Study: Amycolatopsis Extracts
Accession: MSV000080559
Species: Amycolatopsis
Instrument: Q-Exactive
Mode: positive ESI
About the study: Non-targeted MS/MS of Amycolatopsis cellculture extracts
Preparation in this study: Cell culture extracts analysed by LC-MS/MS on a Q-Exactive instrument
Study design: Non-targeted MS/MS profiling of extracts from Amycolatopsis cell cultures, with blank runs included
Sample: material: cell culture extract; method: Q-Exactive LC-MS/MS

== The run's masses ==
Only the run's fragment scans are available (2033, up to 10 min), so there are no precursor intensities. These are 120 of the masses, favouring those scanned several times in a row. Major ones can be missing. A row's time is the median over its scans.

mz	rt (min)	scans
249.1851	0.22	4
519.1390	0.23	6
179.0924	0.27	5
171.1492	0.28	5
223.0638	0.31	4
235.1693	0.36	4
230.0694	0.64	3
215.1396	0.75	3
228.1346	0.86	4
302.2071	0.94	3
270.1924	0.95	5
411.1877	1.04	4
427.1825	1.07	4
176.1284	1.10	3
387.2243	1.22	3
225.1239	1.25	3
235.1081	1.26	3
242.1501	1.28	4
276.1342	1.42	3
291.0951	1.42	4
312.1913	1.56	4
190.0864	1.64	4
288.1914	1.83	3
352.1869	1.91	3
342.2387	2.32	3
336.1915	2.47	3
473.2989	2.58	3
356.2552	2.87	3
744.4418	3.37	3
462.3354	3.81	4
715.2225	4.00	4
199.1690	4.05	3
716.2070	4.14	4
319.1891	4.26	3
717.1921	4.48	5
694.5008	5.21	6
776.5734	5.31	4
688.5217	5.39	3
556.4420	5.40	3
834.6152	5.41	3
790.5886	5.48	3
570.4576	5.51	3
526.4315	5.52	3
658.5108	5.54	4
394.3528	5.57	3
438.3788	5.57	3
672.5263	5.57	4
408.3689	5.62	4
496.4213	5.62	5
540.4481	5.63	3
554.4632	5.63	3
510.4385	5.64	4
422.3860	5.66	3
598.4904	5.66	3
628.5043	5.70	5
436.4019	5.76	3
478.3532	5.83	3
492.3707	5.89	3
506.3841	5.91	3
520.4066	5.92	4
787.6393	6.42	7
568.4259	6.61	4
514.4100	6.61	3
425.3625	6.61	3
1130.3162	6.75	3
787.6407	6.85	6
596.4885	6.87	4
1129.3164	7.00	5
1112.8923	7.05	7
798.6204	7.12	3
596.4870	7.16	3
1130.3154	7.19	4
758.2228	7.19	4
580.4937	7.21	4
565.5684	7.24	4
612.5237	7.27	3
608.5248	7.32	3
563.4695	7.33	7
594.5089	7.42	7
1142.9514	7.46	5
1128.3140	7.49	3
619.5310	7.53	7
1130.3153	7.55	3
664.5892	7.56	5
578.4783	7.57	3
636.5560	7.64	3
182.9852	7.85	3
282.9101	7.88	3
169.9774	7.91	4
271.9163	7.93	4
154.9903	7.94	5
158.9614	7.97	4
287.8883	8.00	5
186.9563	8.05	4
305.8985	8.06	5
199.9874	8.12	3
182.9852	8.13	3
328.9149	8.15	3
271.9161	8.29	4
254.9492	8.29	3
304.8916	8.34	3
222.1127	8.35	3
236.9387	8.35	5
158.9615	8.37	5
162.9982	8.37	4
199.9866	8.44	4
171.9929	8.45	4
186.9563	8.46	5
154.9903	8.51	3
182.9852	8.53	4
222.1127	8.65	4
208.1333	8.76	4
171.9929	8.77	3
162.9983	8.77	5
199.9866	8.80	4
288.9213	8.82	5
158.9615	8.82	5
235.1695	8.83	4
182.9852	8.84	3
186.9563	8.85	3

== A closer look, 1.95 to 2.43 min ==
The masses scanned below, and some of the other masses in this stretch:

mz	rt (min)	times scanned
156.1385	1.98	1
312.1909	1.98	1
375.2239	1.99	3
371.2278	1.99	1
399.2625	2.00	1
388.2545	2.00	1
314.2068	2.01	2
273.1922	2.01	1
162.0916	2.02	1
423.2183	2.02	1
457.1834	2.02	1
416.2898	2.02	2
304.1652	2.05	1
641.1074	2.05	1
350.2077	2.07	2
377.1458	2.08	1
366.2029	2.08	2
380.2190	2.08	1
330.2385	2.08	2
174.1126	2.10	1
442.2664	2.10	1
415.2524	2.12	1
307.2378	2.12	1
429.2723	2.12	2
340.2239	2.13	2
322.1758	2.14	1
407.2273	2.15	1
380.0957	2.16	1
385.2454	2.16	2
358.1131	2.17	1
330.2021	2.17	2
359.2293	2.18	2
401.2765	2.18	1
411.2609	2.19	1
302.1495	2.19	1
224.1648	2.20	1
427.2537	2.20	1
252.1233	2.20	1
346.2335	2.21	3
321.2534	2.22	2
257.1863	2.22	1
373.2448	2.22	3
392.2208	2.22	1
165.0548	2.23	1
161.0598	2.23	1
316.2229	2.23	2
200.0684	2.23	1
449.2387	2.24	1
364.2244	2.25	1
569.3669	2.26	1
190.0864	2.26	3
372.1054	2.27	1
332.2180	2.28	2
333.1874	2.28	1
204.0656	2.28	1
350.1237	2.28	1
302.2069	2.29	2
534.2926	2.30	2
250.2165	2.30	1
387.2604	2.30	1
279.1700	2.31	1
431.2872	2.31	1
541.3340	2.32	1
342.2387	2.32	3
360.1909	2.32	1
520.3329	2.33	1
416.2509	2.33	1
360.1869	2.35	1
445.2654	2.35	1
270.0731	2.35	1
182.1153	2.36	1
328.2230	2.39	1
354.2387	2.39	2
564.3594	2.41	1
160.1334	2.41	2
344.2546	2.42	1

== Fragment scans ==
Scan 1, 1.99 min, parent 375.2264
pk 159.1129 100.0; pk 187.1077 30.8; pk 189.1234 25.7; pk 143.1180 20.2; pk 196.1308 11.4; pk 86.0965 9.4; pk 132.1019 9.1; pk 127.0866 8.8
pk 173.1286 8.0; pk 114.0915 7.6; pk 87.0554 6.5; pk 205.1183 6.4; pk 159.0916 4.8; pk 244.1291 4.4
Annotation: Likely formula C16H30N4O6 ([M+H]+, ion C16H31N4O6+).
Peak assignments:
m/z 86.0965 C5H12N+
m/z 87.0554 C3H7N2O+
m/z 114.0915 C6H12NO+
m/z 127.0866 C6H11N2O+
m/z 132.1019 C6H14NO2+
m/z 143.1180 C7H15N2O+
m/z 159.0916 C10H11N2+
m/z 159.1129 C7H15N2O2+
m/z 173.1286 C8H17N2O2+
m/z 187.1077 C8H15N2O3+ (loss of C8H16N2O3)
m/z 189.1234 C8H17N2O3+ (loss of C8H14N2O3)
m/z 205.1183 C8H17N2O4+ (loss of C8H14N2O2)
m/z 244.1291 C10H18N3O4+ (loss of C6H13NO2)

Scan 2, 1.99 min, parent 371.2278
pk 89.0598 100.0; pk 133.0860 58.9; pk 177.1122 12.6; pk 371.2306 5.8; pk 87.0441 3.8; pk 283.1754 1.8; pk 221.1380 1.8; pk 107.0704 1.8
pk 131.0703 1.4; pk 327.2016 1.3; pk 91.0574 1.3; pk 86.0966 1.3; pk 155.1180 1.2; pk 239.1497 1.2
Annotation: [M+H]+ of C16H34O9: Octaethylene glycol, OCCOCCOCCOCCOCCOCCOCCOCCO.
Structure candidates for C16H34O9 [M+H]+, most likely first:
Octaethylene glycol, OCCOCCOCCOCCOCCOCCOCCOCCO: 92%
other: 8%
Peak assignments:
m/z 89.0598 C4H9O2+ (piece *CCOCCO)
m/z 133.0860 C6H13O3+ (piece *CCOCCOCCO)
m/z 177.1122 C8H17O4+ (piece *CCOCCOCCOCCO)
m/z 371.2306 C16H35O9+ (precursor)

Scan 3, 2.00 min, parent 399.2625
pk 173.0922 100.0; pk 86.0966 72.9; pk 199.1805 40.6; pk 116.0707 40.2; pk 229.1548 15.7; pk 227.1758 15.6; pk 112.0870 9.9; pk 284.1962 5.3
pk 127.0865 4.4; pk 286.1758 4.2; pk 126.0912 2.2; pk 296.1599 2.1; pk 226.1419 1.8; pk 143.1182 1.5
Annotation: Likely formula C19H34N4O5 ([M+H]+, ion C19H35N4O5+). Class: Polypeptides.
Peak assignments:
m/z 86.0966 C5H12N+
m/z 112.0870 C5H10N3+
m/z 116.0707 C5H10NO2+
m/z 127.0865 C6H11N2O+
m/z 173.0922 C7H13N2O3+
m/z 199.1805 C11H23N2O+
m/z 227.1758 C12H23N2O2+ (loss of C7H12N2O3)
m/z 229.1548 C11H21N2O3+ (loss of C8H14N2O2)
m/z 284.1962 C14H26N3O3+ (loss of C5H9NO2)
m/z 286.1758 C13H24N3O4+ (loss of C6H11NO)

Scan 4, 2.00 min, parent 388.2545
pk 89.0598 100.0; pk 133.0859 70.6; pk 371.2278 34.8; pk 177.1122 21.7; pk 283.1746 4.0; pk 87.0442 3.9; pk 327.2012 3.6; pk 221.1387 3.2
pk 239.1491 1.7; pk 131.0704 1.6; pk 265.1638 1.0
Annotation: Elutes with scan 2, and the two masses fit one molecule, C16H34O9, as [M+H]+ there and [M+NH4]+ here. [M+NH4]+ of C16H34O9: Octaethylene glycol, OCCOCCOCCOCCOCCOCCOCCOCCO. Class: Organooxygen compounds.
Structure candidates for C16H34O9 [M+NH4]+, most likely first:
Octaethylene glycol, OCCOCCOCCOCCOCCOCCOCCOCCO: 92%
other: 8%
Peak assignments:
m/z 89.0598 C4H9O2+ (piece *CCOCCO)
m/z 133.0859 C6H13O3+ (piece *CCOCCOCCO)
m/z 177.1122 C8H17O4+ (piece *CCOCCOCCOCCO)
m/z 283.1746 C12H27O7+ (piece *OCCOCCOCCOCCOCCOCCO)
m/z 371.2278 C16H35O9+ (loss of NH3)

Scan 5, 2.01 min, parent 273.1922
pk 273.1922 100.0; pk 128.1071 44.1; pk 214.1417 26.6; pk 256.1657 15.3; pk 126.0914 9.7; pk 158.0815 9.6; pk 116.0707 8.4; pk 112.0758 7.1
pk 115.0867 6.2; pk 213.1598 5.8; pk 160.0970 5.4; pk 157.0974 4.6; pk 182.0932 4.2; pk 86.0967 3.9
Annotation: Likely formula C12H24N4O3 ([M+H]+, ion C12H25N4O3+).
Peak assignments:
m/z 86.0967 C5H12N+ (loss of C7H13N3O3)
m/z 112.0758 C6H10NO+ (loss of C6H15N3O2)
m/z 115.0867 C5H11N2O+ (loss of C7H14N2O2)
m/z 116.0707 C5H10NO2+ (loss of C7H15N3O)
m/z 126.0914 C7H12NO+ (loss of C5H13N3O2)
m/z 128.1071 C7H14NO+ (loss of C5H11N3O2)
m/z 157.0974 C7H13N2O2+ (loss of C5H12N2O)
m/z 158.0815 C7H12NO3+ (loss of C5H13N3)
m/z 160.0970 C7H14NO3+ (loss of C5H11N3)
m/z 213.1598 C11H21N2O2+ (loss of CH4N2O)
m/z 256.1657 C12H22N3O3+ (loss of NH3)
m/z 273.1922 C12H25N4O3+ (precursor)

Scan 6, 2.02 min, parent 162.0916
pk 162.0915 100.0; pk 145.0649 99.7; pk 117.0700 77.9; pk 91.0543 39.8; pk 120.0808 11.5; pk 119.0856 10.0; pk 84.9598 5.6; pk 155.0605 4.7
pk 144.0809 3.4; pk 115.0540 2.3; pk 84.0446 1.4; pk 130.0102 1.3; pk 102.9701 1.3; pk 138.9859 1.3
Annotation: The ion is C10H12NO+.
Peak assignments:
m/z 91.0543 C7H7+ (loss of C3H5NO)
m/z 117.0700 C9H9+ (loss of CH3NO)
m/z 119.0856 C9H11+ (loss of HNCO)
m/z 120.0808 C8H10N+ (loss of C2H2O)
m/z 145.0649 C10H9O+ (loss of NH3)
m/z 162.0915 C10H12NO+ (precursor)

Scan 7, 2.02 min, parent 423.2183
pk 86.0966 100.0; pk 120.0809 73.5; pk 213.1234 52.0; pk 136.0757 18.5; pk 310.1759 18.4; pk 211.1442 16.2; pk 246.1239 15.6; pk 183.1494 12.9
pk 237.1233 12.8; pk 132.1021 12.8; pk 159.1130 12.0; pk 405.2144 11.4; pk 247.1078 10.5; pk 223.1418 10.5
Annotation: Small ions: 120.0809 C8H10N+, 86.0966 C5H12N+. Often a marker: 120.0809 (phenylalanine immonium), 86.0966 (leucine or isoleucine immonium); isomers are possible.

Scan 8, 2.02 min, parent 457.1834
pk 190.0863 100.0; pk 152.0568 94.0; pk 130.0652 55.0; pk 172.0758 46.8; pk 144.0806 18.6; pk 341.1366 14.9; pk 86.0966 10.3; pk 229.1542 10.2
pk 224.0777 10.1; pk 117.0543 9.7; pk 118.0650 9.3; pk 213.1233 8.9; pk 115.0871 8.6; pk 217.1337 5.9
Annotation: Likely formula C21H24N6O6 ([M+H]+, ion C21H25N6O6+).
Peak assignments:
m/z 86.0966 C5H12N+
m/z 115.0871 C5H11N2O+
m/z 117.0543 C5H9O3+
m/z 118.0650 C8H8N+
m/z 130.0652 C9H8N+
m/z 144.0806 C10H10N+
m/z 152.0568 C5H6N5O+
m/z 172.0758 C11H10NO+
m/z 190.0863 C11H12NO2+
m/z 213.1233 C10H17N2O3+
m/z 217.1337 C13H17N2O+
m/z 224.0777 C8H10N5O3+
m/z 341.1366 C16H17N6O3+ (loss of C5H8O3)

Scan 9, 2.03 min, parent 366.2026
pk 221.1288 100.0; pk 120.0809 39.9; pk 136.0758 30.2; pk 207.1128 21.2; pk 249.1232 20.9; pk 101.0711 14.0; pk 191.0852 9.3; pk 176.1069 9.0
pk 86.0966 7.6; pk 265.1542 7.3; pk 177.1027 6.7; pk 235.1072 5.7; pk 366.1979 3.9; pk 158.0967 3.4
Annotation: Likely formula C18H27N3O5 ([M+H]+, ion C18H28N3O5+).
Peak assignments:
m/z 86.0966 C5H12N+
m/z 101.0711 C4H9N2O+
m/z 120.0809 C8H10N+
m/z 136.0758 C8H10NO+
m/z 176.1069 C11H14NO+ (loss of C7H14N2O4)
m/z 177.1027 C10H13N2O+ (loss of C8H15NO4)
m/z 191.0852 C15H11+
m/z 207.1128 C11H15N2O2+ (loss of C7H13NO3)
m/z 221.1288 C12H17N2O2+ (loss of C6H11NO3)
m/z 235.1072 C12H15N2O3+ (loss of C6H13NO2)
m/z 249.1232 C13H17N2O3+ (loss of C5H11NO2)
m/z 265.1542 C14H21N2O3+ (loss of C4H7NO2)

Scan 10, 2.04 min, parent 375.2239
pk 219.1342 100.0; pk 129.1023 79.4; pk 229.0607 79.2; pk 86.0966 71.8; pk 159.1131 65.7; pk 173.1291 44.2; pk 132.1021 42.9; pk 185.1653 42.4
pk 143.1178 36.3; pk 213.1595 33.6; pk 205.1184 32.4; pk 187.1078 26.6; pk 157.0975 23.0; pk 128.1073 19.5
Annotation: Likely formula C16H30N4O6 ([M+H]+, ion C16H31N4O6+).
Peak assignments:
m/z 86.0966 C5H12N+
m/z 128.1073 C7H14NO+
m/z 129.1023 C6H13N2O+
m/z 132.1021 C6H14NO2+
m/z 143.1178 C7H15N2O+
m/z 157.0975 C7H13N2O2+
m/z 159.1131 C7H15N2O2+
m/z 173.1291 C8H17N2O2+
m/z 185.1653 C10H21N2O+ (loss of C6H10N2O5)
m/z 187.1078 C8H15N2O3+ (loss of C8H16N2O3)
m/z 205.1184 C8H17N2O4+ (loss of C8H14N2O2)
m/z 213.1595 C11H21N2O2+ (loss of C5H10N2O4)
m/z 219.1342 C9H19N2O4+ (loss of C7H12N2O2)

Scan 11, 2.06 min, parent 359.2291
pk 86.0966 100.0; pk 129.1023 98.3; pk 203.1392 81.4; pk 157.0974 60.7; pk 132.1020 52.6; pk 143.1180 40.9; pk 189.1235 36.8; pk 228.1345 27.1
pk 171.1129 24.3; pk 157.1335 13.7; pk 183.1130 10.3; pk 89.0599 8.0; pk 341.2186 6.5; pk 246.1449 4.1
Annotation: Likely formula C16H30N4O5 ([M+H]+, ion C16H31N4O5+). Class: Polypeptides.
Structure candidates for C16H30N4O5 [M+H]+, most likely first:
CCC(C)C(NC(=O)C(C)NC(=O)C(NC(=O)CN)C(C)C)C(=O)O (in silico): 13%
other: 87%
Peak assignments:
m/z 86.0966 C5H12N+
m/z 89.0599 C4H9O2+
m/z 129.1023 C6H13N2O+
m/z 132.1020 C6H14NO2+
m/z 143.1180 C7H15N2O+
m/z 157.0974 C7H13N2O2+
m/z 157.1335 C8H17N2O+
m/z 171.1129 C8H15N2O2+ (loss of C8H16N2O3)
m/z 183.1130 C9H15N2O2+ (loss of C7H16N2O3)
m/z 189.1235 C8H17N2O3+ (loss of C8H14N2O2)
m/z 203.1392 C9H19N2O3+ (loss of C7H12N2O2)
m/z 228.1345 C10H18N3O3+ (loss of C6H13NO2)
m/z 246.1449 C10H20N3O4+ (loss of C6H11NO)
m/z 341.2186 C16H29N4O4+ (loss of H2O)

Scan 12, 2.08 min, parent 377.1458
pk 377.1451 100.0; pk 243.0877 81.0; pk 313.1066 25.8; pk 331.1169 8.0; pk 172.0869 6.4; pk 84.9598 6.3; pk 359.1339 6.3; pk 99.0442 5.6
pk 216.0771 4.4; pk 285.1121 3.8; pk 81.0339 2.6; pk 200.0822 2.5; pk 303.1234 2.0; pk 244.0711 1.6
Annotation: [M+H]+ of C17H20N4O6. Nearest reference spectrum Riboflavin, Cc1cc2nc3c(=O)[nH]c(=O)nc-3n(CC(O)C(O)C(O)CO)c2cc1C; the fit is partial, so an isomer is as likely. Belongs to Pteridines and derivatives.
Peak assignments:
m/z 81.0339 C5H5O+
m/z 99.0442 C5H7O2+
m/z 172.0869 C10H10N3+
m/z 200.0822 C11H10N3O+ (loss of C6H11NO5)
m/z 216.0771 C11H10N3O2+ (loss of C6H11NO4)
m/z 244.0711 C12H10N3O3+ (loss of C5H11NO3)
m/z 359.1339 C17H19N4O5+ (loss of H2O)
m/z 377.1451 C17H21N4O6+ (precursor)

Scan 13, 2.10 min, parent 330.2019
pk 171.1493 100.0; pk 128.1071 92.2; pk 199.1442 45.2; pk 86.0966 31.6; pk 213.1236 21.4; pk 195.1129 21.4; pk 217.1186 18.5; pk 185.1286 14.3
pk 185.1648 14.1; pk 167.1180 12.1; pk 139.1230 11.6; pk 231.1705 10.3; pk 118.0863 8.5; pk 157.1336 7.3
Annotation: Likely formula C15H27N3O5 ([M+H]+, ion C15H28N3O5+).
Peak assignments:
m/z 86.0966 C5H12N+
m/z 118.0863 C5H12NO2+
m/z 128.1071 C7H14NO+
m/z 139.1230 C8H15N2+ (loss of C7H13NO5)
m/z 157.1336 C8H17N2O+ (loss of C7H11NO4)
m/z 167.1180 C9H15N2O+ (loss of C6H13NO4)
m/z 171.1493 C9H19N2O+ (loss of C6H9NO4)
m/z 185.1286 C9H17N2O2+ (loss of C6H11NO3)
m/z 185.1648 C10H21N2O+ (loss of C5H7NO4)
m/z 195.1129 C10H15N2O2+ (loss of C5H13NO3)
m/z 199.1442 C10H19N2O2+ (loss of C5H9NO3)
m/z 213.1236 C10H17N2O3+ (loss of C5H11NO2)
m/z 217.1186 C9H17N2O4+ (loss of C6H11NO)
m/z 231.1705 C11H23N2O3+ (loss of C4H5NO2)

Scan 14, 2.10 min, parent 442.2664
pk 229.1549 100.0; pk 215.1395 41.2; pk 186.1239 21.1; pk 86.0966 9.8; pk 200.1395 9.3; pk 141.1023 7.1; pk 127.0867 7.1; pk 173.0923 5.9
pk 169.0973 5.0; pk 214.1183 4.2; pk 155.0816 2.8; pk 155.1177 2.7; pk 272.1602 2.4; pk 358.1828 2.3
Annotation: Likely formula C20H35N5O6 ([M+H]+, ion C20H36N5O6+).
Structure candidates for C20H35N5O6 [M+H]+, most likely first:
CCC(C)C(NC(=O)C1CCCN1C(=O)C(NC(=O)C(N)CC(N)=O)C(C)C)C(=O)O (in silico): 12%
CC(C)CC(NC(=O)C1CCCN1C(=O)C(NC(=O)C(N)CC(N)=O)C(C)C)C(=O)O (in silico): 6%
other: 82%
Peak assignments:
m/z 86.0966 C5H12N+
m/z 127.0867 C6H11N2O+
m/z 141.1023 C7H13N2O+
m/z 169.0973 C8H13N2O2+
m/z 173.0923 C7H13N2O3+
m/z 186.1239 C8H16N3O2+
m/z 200.1395 C9H18N3O2+
m/z 214.1183 C9H16N3O3+
m/z 215.1395 C10H19N2O3+
m/z 229.1549 C11H21N2O3+

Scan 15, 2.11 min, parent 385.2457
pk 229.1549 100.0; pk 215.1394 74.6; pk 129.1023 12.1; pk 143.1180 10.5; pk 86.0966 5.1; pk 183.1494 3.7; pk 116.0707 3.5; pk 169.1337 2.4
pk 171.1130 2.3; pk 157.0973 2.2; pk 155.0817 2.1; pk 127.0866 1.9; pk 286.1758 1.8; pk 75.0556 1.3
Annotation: Likely formula C18H32N4O5 ([M+H]+, ion C18H33N4O5+). Class: Polypeptides.
Structure candidates for C18H32N4O5 [M+H]+, most likely first:
CC(C)CC(NC(=O)C1CCCN1C(=O)CNC(=O)C(N)C(C)C)C(=O)O (in silico): 6%
CCC(C)C(NC(=O)C1CCCN1C(=O)CNC(=O)C(N)C(C)C)C(=O)O (in silico): 5%
other: 89%
Peak assignments:
m/z 86.0966 C5H12N+
m/z 129.1023 C6H13N2O+
m/z 143.1180 C7H15N2O+
m/z 215.1394 C10H19N2O3+ (loss of C8H14N2O2)
m/z 229.1549 C11H21N2O3+ (loss of C7H12N2O2)

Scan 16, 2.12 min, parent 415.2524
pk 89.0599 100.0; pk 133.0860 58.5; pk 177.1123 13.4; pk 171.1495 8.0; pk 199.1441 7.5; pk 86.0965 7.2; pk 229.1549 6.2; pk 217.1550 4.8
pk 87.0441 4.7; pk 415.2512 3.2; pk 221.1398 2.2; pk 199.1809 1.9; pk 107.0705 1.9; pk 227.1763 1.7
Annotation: C18H38O10, [M+H]+: Nonaethylene glycol or an isomer (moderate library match). OCCOCCOCCOCCOCCOCCOCCOCCOCCO. Belongs to Organic oxygen compounds > Organooxygen compounds.
Peak assignments:
m/z 87.0441 C4H7O2+
m/z 89.0599 C4H9O2+
m/z 107.0705 C4H11O3+
m/z 133.0860 C6H13O3+
m/z 177.1123 C8H17O4+
m/z 221.1398 C10H21O5+ (loss of C8H18O5)
m/z 415.2512 C18H39O10+ (precursor)

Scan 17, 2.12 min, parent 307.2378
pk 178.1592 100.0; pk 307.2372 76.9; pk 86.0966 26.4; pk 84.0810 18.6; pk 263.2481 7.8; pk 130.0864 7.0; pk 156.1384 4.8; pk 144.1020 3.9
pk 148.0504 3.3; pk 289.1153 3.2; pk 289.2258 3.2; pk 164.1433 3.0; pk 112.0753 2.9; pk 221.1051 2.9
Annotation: The ion is C18H31N2O2+. Class: Carboxylic acids and derivatives.
Peak assignments:
m/z 84.0810 C5H10N+
m/z 86.0966 C5H12N+
m/z 130.0864 C6H12NO2+ (loss of C12H19N)
m/z 156.1384 C9H18NO+ (loss of C9H13NO)
m/z 178.1592 C12H20N+ (loss of C6H11NO2)
m/z 263.2481 C17H31N2+ (loss of CO2)
m/z 307.2372 C18H31N2O2+ (precursor)

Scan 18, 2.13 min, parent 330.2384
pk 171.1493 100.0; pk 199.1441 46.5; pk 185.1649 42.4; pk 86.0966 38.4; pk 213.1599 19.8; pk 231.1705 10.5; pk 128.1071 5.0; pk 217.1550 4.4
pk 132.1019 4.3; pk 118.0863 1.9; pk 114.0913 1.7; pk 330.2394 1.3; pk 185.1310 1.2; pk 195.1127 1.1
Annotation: Likely formula C16H31N3O4 ([M+H]+, ion C16H32N3O4+).
Structure candidates for C16H31N3O4 [M+H]+, most likely first:
Val-Val-Ile, CCC(C)C(NC(=O)C(NC(=O)C(N)C(C)C)C(C)C)C(=O)O: 23%
Val-Val-Leu, CC(C)CC(NC(=O)C(NC(=O)C(N)C(C)C)C(C)C)C(=O)O: 16%
other: 61%
Peak assignments:
m/z 86.0966 C5H12N+
m/z 128.1071 C7H14NO+
m/z 132.1019 C6H14NO2+ (loss of C10H18N2O2)
m/z 171.1493 C9H19N2O+ (loss of C7H13NO3)
m/z 185.1649 C10H21N2O+ (loss of C6H11NO3)
m/z 199.1441 C10H19N2O2+ (loss of C6H13NO2)
m/z 213.1599 C11H21N2O2+ (loss of C5H11NO2)
m/z 217.1550 C10H21N2O3+ (loss of C6H11NO)
m/z 231.1705 C11H23N2O3+ (loss of C5H9NO)
m/z 330.2394 C16H32N3O4+ (precursor)

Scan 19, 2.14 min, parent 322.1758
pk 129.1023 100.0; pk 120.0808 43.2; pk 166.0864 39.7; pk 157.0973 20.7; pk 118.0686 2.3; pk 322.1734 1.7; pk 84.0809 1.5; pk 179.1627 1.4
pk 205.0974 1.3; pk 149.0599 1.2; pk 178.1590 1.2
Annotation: Likely formula C16H23N3O4 ([M+H]+, ion C16H24N3O4+).
Peak assignments:
m/z 120.0808 C8H10N+
m/z 129.1023 C6H13N2O+ (loss of C10H11NO3)
m/z 157.0973 C7H13N2O2+ (loss of C9H11NO2)
m/z 166.0864 C9H12NO2+ (loss of C7H12N2O2)
m/z 322.1734 C16H24N3O4+ (precursor)

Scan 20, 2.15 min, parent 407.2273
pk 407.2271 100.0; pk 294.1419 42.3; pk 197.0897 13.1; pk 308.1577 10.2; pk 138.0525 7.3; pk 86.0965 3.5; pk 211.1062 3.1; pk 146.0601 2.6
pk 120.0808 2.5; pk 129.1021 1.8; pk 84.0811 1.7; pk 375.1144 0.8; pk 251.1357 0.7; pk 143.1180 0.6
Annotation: Elutes with scan 15, and the two masses fit one molecule, C18H32N4O5, as [M+H]+ there and [M+Na]+ here. The ion is then C18H32N4NaO5+.
Peak assignments:
m/z 84.0811 C5H10N+
m/z 86.0965 C5H12N+
m/z 120.0808 C8H10N+
m/z 129.1021 C6H13N2O+
m/z 138.0525 C5H9NNaO2+
m/z 146.0601 C9H8NO+
m/z 197.0897 C7H14N2NaO3+
m/z 211.1062 C8H16N2NaO3+ (loss of C10H16N2O2)
m/z 294.1419 C12H21N3NaO4+ (loss of C6H11NO)
m/z 308.1577 C13H23N3NaO4+ (loss of C5H9NO)
m/z 407.2271 C18H32N4NaO5+ (precursor)

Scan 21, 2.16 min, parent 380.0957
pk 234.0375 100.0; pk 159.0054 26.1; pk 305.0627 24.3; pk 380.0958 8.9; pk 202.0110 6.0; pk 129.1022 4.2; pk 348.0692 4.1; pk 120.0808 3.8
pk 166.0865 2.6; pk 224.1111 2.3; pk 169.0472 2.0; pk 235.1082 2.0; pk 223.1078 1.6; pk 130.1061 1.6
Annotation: Likely formula C15H19NO9 ([M+Na]+, ion C15H19NNaO9+). Class: Organooxygen compounds.
Peak assignments:
m/z 159.0054 C7H4NaO3+
m/z 202.0110 C8H5NNaO4+ (loss of C7H14O5)
m/z 234.0375 C9H9NNaO5+ (loss of C6H10O4)
m/z 305.0627 C13H14NaO7+ (loss of C2H5NO2)
m/z 348.0692 C14H15NNaO8+ (loss of CH4O)
m/z 380.0958 C15H19NNaO9+ (precursor)

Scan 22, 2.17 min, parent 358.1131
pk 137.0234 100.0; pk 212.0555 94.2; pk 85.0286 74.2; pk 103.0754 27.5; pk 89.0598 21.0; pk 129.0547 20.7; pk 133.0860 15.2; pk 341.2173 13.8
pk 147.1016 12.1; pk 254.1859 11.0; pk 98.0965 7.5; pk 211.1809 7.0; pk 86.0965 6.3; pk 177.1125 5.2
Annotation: Elutes with scan 21, and the two masses fit one molecule, C15H19NO9, as [M+Na]+ there and [M+H]+ here. So this ion is probably C15H20NO9+.
Peak assignments:
m/z 85.0286 C4H5O2+
m/z 86.0965 C5H12N+
m/z 89.0598 C4H9O2+
m/z 98.0965 C6H12N+
m/z 103.0754 C5H11O2+
m/z 129.0547 C6H9O3+
m/z 133.0860 C6H13O3+
m/z 137.0234 C7H5O3+
m/z 147.1016 C7H15O3+
m/z 212.0555 C9H10NO5+ (loss of C6H10O4)

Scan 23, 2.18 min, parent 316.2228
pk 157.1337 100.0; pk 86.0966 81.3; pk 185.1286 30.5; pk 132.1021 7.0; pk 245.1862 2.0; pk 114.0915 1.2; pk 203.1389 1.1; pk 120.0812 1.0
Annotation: Likely formula C15H29N3O4 ([M+H]+, ion C15H30N3O4+).
Structure candidates for C15H29N3O4 [M+H]+, most likely first:
Ala-Ile-Ile, CCC(C)C(NC(=O)C(NC(=O)C(C)N)C(C)CC)C(=O)O: 8%
Ala-Ile-Leu, CCC(C)C(NC(=O)C(C)N)C(=O)NC(CC(C)C)C(=O)O: 6%
Ala-Leu-Ile, CCC(C)C(NC(=O)C(CC(C)C)NC(=O)C(C)N)C(=O)O: 5%
Ala-Leu-Leu, CC(C)CC(NC(=O)C(CC(C)C)NC(=O)C(C)N)C(=O)O: 3%
other: 78%
Peak assignments:
m/z 86.0966 C5H12N+
m/z 132.1021 C6H14NO2+ (loss of C9H16N2O2)
m/z 157.1337 C8H17N2O+ (loss of C7H13NO3)
m/z 185.1286 C9H17N2O2+ (loss of C6H13NO2)

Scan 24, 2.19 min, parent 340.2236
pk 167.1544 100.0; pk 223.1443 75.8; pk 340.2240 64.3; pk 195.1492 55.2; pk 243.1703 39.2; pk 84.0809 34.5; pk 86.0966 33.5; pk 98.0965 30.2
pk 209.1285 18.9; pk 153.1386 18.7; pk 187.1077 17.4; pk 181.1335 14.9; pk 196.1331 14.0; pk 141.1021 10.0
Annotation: Likely formula C17H29N3O4 ([M+H]+, ion C17H30N3O4+).
Peak assignments:
m/z 84.0809 C5H10N+
m/z 86.0966 C5H12N+
m/z 98.0965 C6H12N+
m/z 141.1021 C7H13N2O+ (loss of C10H17NO3)
m/z 153.1386 C9H17N2+ (loss of C8H13NO4)
m/z 167.1544 C10H19N2+ (loss of C7H11NO4)
m/z 181.1335 C10H17N2O+ (loss of C7H13NO3)
m/z 187.1077 C8H15N2O3+ (loss of C9H15NO)
m/z 195.1492 C11H19N2O+ (loss of C6H11NO3)
m/z 196.1331 C11H18NO2+ (loss of C6H12N2O2)
m/z 209.1285 C11H17N2O2+ (loss of C6H13NO2)
m/z 223.1443 C12H19N2O2+ (loss of C5H11NO2)
m/z 243.1703 C12H23N2O3+ (loss of C5H7NO)
m/z 340.2240 C17H30N3O4+ (precursor)

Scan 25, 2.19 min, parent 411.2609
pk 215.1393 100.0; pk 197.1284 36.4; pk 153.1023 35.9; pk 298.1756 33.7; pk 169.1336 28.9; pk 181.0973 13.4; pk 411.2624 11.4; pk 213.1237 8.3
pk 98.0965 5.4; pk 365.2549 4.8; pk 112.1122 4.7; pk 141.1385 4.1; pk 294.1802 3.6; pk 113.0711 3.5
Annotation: Likely formula C20H34N4O5 ([M+H]+, ion C20H35N4O5+).
Peak assignments:
m/z 98.0965 C6H12N+
m/z 112.1122 C7H14N+
m/z 141.1385 C8H17N2+
m/z 153.1023 C8H13N2O+
m/z 169.1336 C9H17N2O+
m/z 181.0973 C9H13N2O2+
m/z 197.1284 C10H17N2O2+
m/z 213.1237 C10H17N2O3+ (loss of C10H18N2O2)
m/z 215.1393 C10H19N2O3+ (loss of C10H16N2O2)
m/z 298.1756 C14H24N3O4+ (loss of C6H11NO)
m/z 365.2549 C19H33N4O3+ (loss of CH2O2)
m/z 411.2624 C20H35N4O5+ (precursor)

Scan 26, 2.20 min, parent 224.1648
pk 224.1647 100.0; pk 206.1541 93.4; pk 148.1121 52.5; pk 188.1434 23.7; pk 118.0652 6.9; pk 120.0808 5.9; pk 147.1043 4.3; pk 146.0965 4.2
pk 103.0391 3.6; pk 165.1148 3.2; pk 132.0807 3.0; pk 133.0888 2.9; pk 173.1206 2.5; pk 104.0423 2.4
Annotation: Likely formula C13H21NO2 ([M+H]+, ion C13H22NO2+). Class: Benzene and substituted derivatives.
Structure candidates for C13H21NO2 [M+H]+, most likely first:
1-[N-(2-hydroxypropyl)-4-methylanilino]propan-2-ol, Cc1ccc(N(CC(C)O)CC(C)O)cc1: 34%
1-[N-(2-hydroxypropyl)-3-methylanilino]propan-2-ol, Cc1cccc(N(CC(C)O)CC(C)O)c1: 15%
1-[N-(2-hydroxypropyl)-2-methylanilino]propan-2-ol, Cc1ccccc1N(CC(C)O)CC(C)O: 6%
other: 45%
Peak assignments:
m/z 118.0652 C8H8N+
m/z 120.0808 C8H10N+ (loss of C5H12O2)
m/z 146.0965 C10H12N+
m/z 148.1121 C10H14N+ (loss of C3H8O2)
m/z 188.1434 C13H18N+ (loss of 2 H2O)
m/z 206.1541 C13H20NO+ (loss of H2O)
m/z 224.1647 C13H22NO2+ (precursor)

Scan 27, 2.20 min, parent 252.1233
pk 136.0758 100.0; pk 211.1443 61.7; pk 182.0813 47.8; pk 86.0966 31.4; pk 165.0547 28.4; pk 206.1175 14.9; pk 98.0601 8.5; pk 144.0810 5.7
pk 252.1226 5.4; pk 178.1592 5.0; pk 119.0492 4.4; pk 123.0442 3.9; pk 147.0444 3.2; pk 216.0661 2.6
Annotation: Tentatively Tyr-C4:0, CCCC(=O)NC(Cc1ccc(O)cc1)C(=O)O or a related isomer (C13H17NO4, [M+H]+). Class: Carboxylic acids and derivatives.
Structure candidates for C13H17NO4 [M+H]+, most likely first:
Tyr-C4:0, CCCC(=O)NC(Cc1ccc(O)cc1)C(=O)O: 31%
CC(C)C(=O)NC(Cc1ccc(O)cc1)C(=O)O: 7%
other: 62%
Peak assignments:
m/z 86.0966 C5H12N+ (loss of C8H6O4)
m/z 98.0601 C5H8NO+ (loss of C8H10O3)
m/z 119.0492 C8H7O+ (loss of C5H11NO3)
m/z 136.0758 C8H10NO+ (loss of C5H8O3)
m/z 144.0810 C10H10N+ (loss of C3H8O4)
m/z 165.0547 C9H9O3+ (loss of C4H9NO)
m/z 182.0813 C9H12NO3+ (loss of C4H6O)
m/z 206.1175 C12H16NO2+ (loss of CH2O2)
m/z 252.1226 C13H18NO4+ (precursor)

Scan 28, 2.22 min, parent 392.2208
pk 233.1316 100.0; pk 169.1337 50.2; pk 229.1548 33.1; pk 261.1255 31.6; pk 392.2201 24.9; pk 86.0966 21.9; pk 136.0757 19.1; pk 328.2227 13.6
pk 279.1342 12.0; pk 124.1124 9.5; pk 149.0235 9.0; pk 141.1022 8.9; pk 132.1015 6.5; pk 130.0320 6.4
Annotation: Likely formula C17H33N3O5S ([M+H]+, ion C17H34N3O5S+). Class: Polypeptides.
Peak assignments:
m/z 86.0966 C5H12N+
m/z 124.1124 C8H14N+
m/z 130.0320 C5H8NOS+
m/z 132.1015 C6H14NO2+
m/z 136.0757 C8H10NO+
m/z 141.1022 C7H13N2O+
m/z 149.0235 C8H5O3+
m/z 169.1337 C9H17N2O+
m/z 229.1548 C11H21N2O3+ (loss of C6H13NO2S)
m/z 233.1316 C10H21N2O2S+ (loss of C7H13NO3)
m/z 261.1255 C11H21N2O3S+ (loss of C6H13NO2)
m/z 328.2227 C16H30N3O4+ (loss of CH4OS)
m/z 392.2201 C17H34N3O5S+ (precursor)

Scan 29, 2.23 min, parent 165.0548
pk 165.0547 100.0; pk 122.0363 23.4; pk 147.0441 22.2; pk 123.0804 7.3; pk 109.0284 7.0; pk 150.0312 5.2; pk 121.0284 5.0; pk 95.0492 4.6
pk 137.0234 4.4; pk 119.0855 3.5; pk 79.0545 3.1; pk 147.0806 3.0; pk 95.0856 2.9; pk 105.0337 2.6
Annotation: The ion is C9H9O3+.
Peak assignments:
m/z 79.0545 C6H7+ (loss of C3H2O3)
m/z 95.0492 C6H7O+ (loss of C3H2O2)
m/z 105.0337 C7H5O+ (loss of C2H4O2)
m/z 109.0284 C6H5O2+ (loss of C3H4O)
m/z 121.0284 C7H5O2+ (loss of C2H4O)
m/z 122.0363 C7H6O2+•
m/z 137.0234 C7H5O3+ (loss of C2H4)
m/z 147.0441 C9H7O2+ (loss of H2O)
m/z 150.0312 C8H6O3+•
m/z 165.0547 C9H9O3+ (precursor)

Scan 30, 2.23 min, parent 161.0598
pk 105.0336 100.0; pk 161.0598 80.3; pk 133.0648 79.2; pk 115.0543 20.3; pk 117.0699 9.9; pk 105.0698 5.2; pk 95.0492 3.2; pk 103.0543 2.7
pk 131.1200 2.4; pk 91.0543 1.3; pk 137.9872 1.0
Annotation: The ion is C10H9O2+.
Peak assignments:
m/z 105.0336 C7H5O+ (loss of C3H4O)
m/z 105.0698 C8H9+ (loss of C2O2)
m/z 115.0543 C9H7+ (loss of CH2O2)
m/z 117.0699 C9H9+ (loss of CO2)
m/z 133.0648 C9H9O+ (loss of CO)
m/z 161.0598 C10H9O2+ (precursor)

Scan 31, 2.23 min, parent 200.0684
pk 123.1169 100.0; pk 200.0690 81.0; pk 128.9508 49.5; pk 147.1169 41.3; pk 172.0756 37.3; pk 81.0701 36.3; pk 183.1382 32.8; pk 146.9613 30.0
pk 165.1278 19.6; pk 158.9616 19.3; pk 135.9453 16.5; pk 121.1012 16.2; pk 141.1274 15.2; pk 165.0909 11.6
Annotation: The ion is C10H11NNaO2+. Another ion of the same compound would help confirm this. Some main peaks are unassigned, so the spectrum may be mixed.

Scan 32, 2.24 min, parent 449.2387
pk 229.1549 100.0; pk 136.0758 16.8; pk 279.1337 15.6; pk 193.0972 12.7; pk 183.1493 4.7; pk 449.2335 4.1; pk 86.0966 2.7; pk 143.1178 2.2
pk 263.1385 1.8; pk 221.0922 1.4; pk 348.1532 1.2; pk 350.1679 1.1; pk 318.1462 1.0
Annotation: Likely formula C22H32N4O6 ([M+H]+, ion C22H33N4O6+). Class: Polypeptides.
Peak assignments:
m/z 136.0758 C8H10NO+
m/z 183.1493 C10H19N2O+
m/z 193.0972 C10H13N2O2+
m/z 229.1549 C11H21N2O3+
m/z 279.1337 C14H19N2O4+ (loss of C8H14N2O2)

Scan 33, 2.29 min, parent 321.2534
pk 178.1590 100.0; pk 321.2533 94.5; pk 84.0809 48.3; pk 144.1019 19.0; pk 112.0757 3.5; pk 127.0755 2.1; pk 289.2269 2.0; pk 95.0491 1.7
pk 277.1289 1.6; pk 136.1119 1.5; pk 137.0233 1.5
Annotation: The ion is C19H33N2O2+. Class: Carboxylic acids and derivatives.
Peak assignments:
m/z 84.0809 C5H10N+
m/z 144.1019 C7H14NO2+ (loss of C12H19N)
m/z 178.1590 C12H20N+ (loss of C7H13NO2)
m/z 321.2533 C19H33N2O2+ (precursor)

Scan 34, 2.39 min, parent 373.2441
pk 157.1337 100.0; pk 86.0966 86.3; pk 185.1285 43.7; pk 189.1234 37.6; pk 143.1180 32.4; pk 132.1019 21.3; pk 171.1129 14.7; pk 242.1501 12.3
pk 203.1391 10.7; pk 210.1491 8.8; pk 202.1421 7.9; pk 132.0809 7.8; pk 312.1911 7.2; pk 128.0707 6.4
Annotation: Likely formula C17H32N4O5 ([M+H]+, ion C17H33N4O5+). Class: Polypeptides.
Peak assignments:
m/z 86.0966 C5H12N+
m/z 128.0707 C6H10NO2+
m/z 132.0809 C9H10N+
m/z 132.1019 C6H14NO2+
m/z 143.1180 C7H15N2O+
m/z 157.1337 C8H17N2O+
m/z 171.1129 C8H15N2O2+
m/z 185.1285 C9H17N2O2+ (loss of C8H16N2O3)
m/z 189.1234 C8H17N2O3+ (loss of C9H16N2O2)
m/z 203.1391 C9H19N2O3+ (loss of C8H14N2O2)
m/z 210.1491 C12H20NO2+ (loss of C5H13N3O3)
m/z 242.1501 C11H20N3O3+ (loss of C6H13NO2)
m/z 312.1911 C15H26N3O4+ (loss of C2H7NO)

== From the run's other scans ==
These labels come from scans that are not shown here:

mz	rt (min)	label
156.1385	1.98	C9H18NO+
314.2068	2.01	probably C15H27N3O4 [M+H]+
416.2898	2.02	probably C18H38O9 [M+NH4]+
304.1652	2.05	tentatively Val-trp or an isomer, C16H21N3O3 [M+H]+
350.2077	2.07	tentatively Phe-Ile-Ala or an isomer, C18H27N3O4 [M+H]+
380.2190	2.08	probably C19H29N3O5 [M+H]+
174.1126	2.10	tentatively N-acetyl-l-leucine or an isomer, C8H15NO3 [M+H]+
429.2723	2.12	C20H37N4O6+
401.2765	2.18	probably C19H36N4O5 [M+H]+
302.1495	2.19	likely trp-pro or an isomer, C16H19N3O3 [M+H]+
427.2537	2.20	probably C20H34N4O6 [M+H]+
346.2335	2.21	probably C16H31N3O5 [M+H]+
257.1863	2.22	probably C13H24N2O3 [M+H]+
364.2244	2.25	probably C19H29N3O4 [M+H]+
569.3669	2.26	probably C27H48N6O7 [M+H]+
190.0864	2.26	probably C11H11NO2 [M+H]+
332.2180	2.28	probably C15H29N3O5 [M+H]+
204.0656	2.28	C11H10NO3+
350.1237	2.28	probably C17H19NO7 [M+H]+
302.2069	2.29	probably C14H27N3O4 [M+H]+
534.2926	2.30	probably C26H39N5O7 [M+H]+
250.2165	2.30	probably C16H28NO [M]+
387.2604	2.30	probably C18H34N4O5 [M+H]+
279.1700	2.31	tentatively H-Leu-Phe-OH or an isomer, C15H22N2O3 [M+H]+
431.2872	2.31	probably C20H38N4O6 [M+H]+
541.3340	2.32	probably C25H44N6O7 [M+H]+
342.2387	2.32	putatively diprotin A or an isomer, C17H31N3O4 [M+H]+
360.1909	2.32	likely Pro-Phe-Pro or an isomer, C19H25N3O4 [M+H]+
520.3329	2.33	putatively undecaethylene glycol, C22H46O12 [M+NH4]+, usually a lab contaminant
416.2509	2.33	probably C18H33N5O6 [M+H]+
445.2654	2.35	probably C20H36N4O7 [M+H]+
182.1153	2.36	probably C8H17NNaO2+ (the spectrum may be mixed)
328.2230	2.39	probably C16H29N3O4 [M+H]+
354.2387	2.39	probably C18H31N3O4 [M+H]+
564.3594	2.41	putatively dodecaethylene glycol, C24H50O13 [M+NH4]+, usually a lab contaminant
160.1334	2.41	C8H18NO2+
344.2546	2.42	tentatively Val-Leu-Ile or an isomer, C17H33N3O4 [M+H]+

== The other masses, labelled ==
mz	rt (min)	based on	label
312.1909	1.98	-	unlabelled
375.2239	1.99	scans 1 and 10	probably C16H30N4O6 [M+H]+
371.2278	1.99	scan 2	Octaethylene glycol, C16H34O9 [M+H]+, usually a lab contaminant
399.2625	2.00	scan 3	probably C19H34N4O5 [M+H]+
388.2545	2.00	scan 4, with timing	probably [M+NH4]+ of the molecule that gives 371.2278 (Octaethylene glycol), usually a lab contaminant
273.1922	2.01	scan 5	probably C12H24N4O3 [M+H]+
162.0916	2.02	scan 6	C10H12NO+
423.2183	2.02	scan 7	unlabelled
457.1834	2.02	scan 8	probably C21H24N6O6 [M+H]+
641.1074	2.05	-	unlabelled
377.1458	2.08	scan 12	tentatively Riboflavin or an isomer, C17H20N4O6 [M+H]+
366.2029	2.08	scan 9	probably C18H27N3O5 [M+H]+
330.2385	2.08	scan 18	probably C16H31N3O4 [M+H]+
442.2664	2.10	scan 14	probably C20H35N5O6 [M+H]+
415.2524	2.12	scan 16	tentatively Nonaethylene glycol or an isomer, C18H38O10 [M+H]+, usually a lab contaminant
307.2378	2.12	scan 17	C18H31N2O2+
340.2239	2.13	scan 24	probably C17H29N3O4 [M+H]+
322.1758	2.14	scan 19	probably C16H23N3O4 [M+H]+
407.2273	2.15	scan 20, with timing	probably [M+Na]+ of the molecule that gives 385.2454 (C18H32N4O5)
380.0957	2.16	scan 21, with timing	probably [M+Na]+ of the molecule that gives 358.1131 (C15H19NO9)
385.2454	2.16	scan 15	probably C18H32N4O5 [M+H]+
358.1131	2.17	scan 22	probably C15H19NO9 [M+H]+
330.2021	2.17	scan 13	probably C15H27N3O5 [M+H]+
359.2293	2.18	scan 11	probably C16H30N4O5 [M+H]+
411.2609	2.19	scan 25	probably C20H34N4O5 [M+H]+
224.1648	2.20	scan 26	probably C13H21NO2 [M+H]+
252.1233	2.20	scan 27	tentatively Tyr-C4:0 or an isomer, C13H17NO4 [M+H]+
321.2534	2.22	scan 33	C19H33N2O2+
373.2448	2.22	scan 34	probably C17H32N4O5 [M+H]+
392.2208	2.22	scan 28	probably C17H33N3O5S [M+H]+
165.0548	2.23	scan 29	C9H9O3+
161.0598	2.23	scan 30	C10H9O2+
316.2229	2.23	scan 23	probably C15H29N3O4 [M+H]+
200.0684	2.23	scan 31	probably C10H11NNaO2+ (the spectrum may be mixed)
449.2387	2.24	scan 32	probably C22H32N4O6 [M+H]+
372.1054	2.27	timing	probably [M+Na]+ of the molecule that gives 350.1237 (C17H19NO7)
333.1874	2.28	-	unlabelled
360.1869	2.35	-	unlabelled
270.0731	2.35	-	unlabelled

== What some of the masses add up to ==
- At 1.99 min, 2 masses probably come from one molecule, Octaethylene glycol (C16H34O9), usually a lab contaminant: 371.2278 [M+H]+ and 388.2545 [M+NH4]+.
- At 2.16 min, 2 masses probably come from one molecule, C18H32N4O5: 385.2454 [M+H]+ and 407.2273 [M+Na]+.
- At 2.17 min, 2 masses probably come from one molecule, C15H19NO9: 358.1131 [M+H]+ and 380.0957 [M+Na]+.
- At 2.28 min, 2 masses probably come from one molecule, C17H19NO7: 350.1237 [M+H]+ and 372.1054 [M+Na]+.